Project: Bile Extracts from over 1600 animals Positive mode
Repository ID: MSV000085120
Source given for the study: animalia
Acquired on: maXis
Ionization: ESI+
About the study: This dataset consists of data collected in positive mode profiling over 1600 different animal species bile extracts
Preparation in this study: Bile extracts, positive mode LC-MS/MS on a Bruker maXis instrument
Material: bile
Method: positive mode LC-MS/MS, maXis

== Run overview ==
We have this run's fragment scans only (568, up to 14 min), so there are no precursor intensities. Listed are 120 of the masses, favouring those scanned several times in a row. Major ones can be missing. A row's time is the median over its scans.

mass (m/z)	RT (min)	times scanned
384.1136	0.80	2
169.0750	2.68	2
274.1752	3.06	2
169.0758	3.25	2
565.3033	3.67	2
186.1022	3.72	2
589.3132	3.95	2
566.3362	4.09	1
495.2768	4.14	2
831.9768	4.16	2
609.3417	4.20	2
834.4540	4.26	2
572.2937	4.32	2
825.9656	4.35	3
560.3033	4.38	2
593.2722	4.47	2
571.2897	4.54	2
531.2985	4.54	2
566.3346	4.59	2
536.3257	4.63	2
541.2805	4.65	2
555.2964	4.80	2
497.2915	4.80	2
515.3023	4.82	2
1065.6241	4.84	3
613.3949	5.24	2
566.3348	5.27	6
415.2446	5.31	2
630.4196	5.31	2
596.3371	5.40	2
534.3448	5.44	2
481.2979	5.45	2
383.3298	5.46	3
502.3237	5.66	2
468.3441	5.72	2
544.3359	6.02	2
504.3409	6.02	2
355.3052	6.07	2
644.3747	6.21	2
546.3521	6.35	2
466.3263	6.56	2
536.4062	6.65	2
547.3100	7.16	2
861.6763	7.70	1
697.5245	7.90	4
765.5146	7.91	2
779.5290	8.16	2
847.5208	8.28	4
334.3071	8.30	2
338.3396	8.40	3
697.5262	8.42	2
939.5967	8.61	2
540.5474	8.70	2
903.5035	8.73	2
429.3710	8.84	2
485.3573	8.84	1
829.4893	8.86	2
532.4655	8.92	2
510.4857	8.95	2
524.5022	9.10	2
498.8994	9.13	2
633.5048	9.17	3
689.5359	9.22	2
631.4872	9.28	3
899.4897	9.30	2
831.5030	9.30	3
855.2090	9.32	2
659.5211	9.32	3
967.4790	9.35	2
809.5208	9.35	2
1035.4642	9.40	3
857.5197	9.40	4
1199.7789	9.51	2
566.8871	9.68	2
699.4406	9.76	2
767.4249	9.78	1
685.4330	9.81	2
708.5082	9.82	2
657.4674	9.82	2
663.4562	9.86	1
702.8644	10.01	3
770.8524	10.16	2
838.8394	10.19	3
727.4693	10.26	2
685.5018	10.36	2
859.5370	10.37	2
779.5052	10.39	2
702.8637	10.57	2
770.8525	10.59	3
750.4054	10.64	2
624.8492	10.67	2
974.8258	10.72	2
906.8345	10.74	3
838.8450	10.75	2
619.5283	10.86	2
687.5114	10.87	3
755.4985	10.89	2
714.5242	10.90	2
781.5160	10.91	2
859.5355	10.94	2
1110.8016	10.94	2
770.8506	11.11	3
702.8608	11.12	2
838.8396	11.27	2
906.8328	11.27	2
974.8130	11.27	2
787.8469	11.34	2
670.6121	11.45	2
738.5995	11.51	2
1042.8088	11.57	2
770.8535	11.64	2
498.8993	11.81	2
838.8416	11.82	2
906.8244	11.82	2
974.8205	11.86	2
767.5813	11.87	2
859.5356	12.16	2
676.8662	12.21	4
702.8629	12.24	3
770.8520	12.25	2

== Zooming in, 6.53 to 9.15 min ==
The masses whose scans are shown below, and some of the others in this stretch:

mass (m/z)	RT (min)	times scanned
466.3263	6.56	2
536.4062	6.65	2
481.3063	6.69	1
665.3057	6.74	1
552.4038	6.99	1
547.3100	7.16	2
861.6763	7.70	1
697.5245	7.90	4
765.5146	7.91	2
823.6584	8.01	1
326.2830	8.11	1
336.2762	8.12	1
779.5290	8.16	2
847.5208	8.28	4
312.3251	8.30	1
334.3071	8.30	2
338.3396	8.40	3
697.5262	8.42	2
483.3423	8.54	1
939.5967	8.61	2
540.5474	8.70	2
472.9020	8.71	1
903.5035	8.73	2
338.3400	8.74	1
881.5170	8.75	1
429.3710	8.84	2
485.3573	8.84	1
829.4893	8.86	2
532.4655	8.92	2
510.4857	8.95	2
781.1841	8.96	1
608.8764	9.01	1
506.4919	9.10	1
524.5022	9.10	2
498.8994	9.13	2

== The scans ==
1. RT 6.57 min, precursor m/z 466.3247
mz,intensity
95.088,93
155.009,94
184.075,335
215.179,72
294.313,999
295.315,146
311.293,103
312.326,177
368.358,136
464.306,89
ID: C23H49NO6P+; most likely C23H48NO6P as [M+H]+. No structure assigned. Estimated probability 0.92. Likely class: Glycerophospholipids.
Peak assignments: 155.009 C3H8O5P+; 215.179 C16H23+; 294.313 C20H40N+; 311.293 C20H39O2+; 312.326 C20H42NO+

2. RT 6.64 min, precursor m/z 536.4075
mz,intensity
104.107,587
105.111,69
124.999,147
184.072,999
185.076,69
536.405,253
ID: A weak lead: LPC O-20:1, C28H58NO6P, [M+H]+. Estimated probability 0.55.
Peak assignments: 104.107 C5H14NO+; 124.999 C2H6O4P+; 184.072 C5H15NO4P+; 536.405 precursor

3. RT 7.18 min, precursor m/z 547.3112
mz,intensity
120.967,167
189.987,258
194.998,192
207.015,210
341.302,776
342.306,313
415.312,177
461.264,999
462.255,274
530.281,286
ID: Precursor loses NH3 to 530.281. Candidate ion formulas, none certain: C28H43N4O7+, score 0.45.

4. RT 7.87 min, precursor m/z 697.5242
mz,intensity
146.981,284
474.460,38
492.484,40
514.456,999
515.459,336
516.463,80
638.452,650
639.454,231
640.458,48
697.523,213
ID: Lipid SM 32:1;O2 (C37H75N2O6P, [M+Na]+); chains and positions are not fixed. Estimated probability 0.94.
Peak assignments: 638.452 C34H66NNaO6P+ (loss of C3H9N); 697.523 precursor

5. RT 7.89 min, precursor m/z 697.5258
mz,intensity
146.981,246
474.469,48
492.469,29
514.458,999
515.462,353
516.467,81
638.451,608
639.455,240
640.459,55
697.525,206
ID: C37H75N2NaO6P+; most likely C37H75N2O6P as [M+Na]+. No structure assigned. Estimated probability 0.98. Likely class: Sphingolipids.
Peak assignments: 474.469 C32H60NO+; 638.451 C34H66NNaO6P+ (loss of C3H9N); 697.525 precursor

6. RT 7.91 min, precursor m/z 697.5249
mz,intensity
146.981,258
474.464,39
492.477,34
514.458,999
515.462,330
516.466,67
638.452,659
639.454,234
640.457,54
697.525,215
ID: Lipid SM 32:1;O2 (C37H75N2O6P, [M+Na]+); chains and positions are not fixed. Estimated probability 0.95.
Peak assignments: 638.452 C34H66NNaO6P+ (loss of C3H9N); 697.525 precursor

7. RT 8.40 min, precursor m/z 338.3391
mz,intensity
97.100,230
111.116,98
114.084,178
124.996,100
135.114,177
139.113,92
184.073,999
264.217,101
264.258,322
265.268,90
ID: By mass alone: 139.113 C9H15O+, 111.116 C8H15+, 97.100 C7H13+.

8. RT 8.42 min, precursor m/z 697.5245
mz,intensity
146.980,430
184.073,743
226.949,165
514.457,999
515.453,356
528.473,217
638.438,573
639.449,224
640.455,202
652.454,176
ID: C37H75N2NaO6P+; most likely C37H75N2O6P as [M+Na]+. No structure assigned. Estimated probability 0.93.
Peak assignments: 639.449 C33H65N2NaO6P+ (loss of C4H10)

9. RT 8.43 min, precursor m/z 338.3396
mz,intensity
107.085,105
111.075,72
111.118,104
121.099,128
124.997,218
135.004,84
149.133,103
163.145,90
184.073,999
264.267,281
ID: Candidate ion formulas, none certain: C22H44NO+, score 0.51. Top candidate: [M+H]+ of C22H43NO. Under C22H44NO+: assigned product ions: 264.267 C18H34N+, 149.133 C11H17+, 111.118 C8H15+, 107.085 C8H11+.

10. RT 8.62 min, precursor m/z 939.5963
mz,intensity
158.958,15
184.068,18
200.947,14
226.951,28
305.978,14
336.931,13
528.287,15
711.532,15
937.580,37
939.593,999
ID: Ion formula probably C49H89NaO13P+. This scan alone may not settle the call.

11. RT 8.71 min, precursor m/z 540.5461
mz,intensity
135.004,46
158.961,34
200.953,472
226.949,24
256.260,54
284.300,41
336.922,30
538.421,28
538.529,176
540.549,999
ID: Likely inorganic or metal-containing ion. Estimated probability 0.80.

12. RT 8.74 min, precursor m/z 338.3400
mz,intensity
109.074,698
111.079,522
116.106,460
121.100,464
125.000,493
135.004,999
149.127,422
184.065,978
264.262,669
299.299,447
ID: Ion formula probably C22H44NO+. This scan alone may not settle the call. Much of the strong signal is not assigned to this ion.

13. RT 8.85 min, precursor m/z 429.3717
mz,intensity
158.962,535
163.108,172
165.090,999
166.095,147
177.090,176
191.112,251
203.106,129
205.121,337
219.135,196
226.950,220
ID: The ion is C29H49O2+. Estimated probability 0.98.
Peak assignments: 165.090 C10H13O2+; 177.090 C11H13O2+; 203.106 C13H15O2+; 205.121 C13H17O2+; 219.135 C14H19O2+

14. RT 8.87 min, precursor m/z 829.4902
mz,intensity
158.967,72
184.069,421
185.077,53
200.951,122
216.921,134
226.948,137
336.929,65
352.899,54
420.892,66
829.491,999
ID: Ion formula probably C45H75NaO10P+. This ion alone may not settle the call.

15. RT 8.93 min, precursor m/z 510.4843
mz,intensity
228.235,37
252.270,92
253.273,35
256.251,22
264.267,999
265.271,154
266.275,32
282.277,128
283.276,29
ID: ceramide; Cer 18:1;O2/14:0; C32H63NO3; [M+H]+.
Peak assignments: 252.270 C17H34N+; 264.267 C18H34N+; 282.277 C18H36NO+

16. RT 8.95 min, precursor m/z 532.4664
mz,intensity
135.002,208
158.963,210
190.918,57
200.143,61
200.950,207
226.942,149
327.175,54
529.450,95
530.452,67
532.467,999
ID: Elutes with scan 15, and the two masses fit one molecule, C32H63NO3, as [M+H]+ there and [M+Na]+ here. The ion is then C32H63NNaO3+.

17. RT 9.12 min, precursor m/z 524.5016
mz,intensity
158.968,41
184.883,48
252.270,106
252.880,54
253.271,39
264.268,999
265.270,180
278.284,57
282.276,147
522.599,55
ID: [M+H]+ of Cer 18:1;O2/15:0, C33H65NO3 (rule-based lipid annotation).
Peak assignments: 252.270 C17H34N+; 264.268 C18H34N+; 278.284 C19H36N+; 282.276 C18H36NO+

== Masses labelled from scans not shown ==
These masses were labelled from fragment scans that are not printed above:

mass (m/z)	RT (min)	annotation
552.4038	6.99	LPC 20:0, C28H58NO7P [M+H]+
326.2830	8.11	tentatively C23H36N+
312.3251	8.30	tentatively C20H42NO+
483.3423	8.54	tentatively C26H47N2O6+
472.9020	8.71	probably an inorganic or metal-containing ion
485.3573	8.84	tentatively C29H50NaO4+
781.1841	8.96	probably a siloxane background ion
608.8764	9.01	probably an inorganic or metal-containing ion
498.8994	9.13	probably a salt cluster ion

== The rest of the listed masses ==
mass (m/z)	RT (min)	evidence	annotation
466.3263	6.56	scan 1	probably C23H48NO6P [M+H]+
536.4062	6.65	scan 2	tentatively LPC O-20:1, C28H58NO6P [M+H]+
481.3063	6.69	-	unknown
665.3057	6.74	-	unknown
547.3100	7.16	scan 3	unknown
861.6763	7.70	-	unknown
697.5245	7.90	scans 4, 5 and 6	SM 32:1;O2, C37H75N2O6P [M+Na]+
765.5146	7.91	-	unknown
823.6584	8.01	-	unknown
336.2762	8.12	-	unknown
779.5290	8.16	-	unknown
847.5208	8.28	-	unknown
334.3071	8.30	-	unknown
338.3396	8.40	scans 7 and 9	unknown
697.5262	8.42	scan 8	probably C37H75N2O6P [M+Na]+
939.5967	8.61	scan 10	tentatively C49H89NaO13P+
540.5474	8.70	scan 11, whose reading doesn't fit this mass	unknown
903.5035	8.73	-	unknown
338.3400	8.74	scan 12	tentatively C22H44NO+ (the spectrum may be mixed)
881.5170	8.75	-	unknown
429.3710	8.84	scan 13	C29H49O2+
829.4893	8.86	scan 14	tentatively C45H75NaO10P+
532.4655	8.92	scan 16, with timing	probably [M+Na]+ of the molecule that gives 510.4857 (Cer 18:1;O2/14:0)
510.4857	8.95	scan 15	Cer 18:1;O2/14:0, C32H63NO3 [M+H]+
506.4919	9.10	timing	probably [M+H-H2O]+ of the molecule that gives 524.5022 (Cer 18:1;O2/15:0)
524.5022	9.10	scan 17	Cer 18:1;O2/15:0, C33H65NO3 [M+H]+

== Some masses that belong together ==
- At 8.95 min, 2 masses probably come from one molecule, Cer 18:1;O2/14:0 (C32H63NO3): 510.4857 [M+H]+ and 532.4655 [M+Na]+.
- At 9.10 min, 2 masses probably come from one molecule, Cer 18:1;O2/15:0 (C33H65NO3): 524.5022 [M+H]+ and 506.4919 [M+H-H2O]+.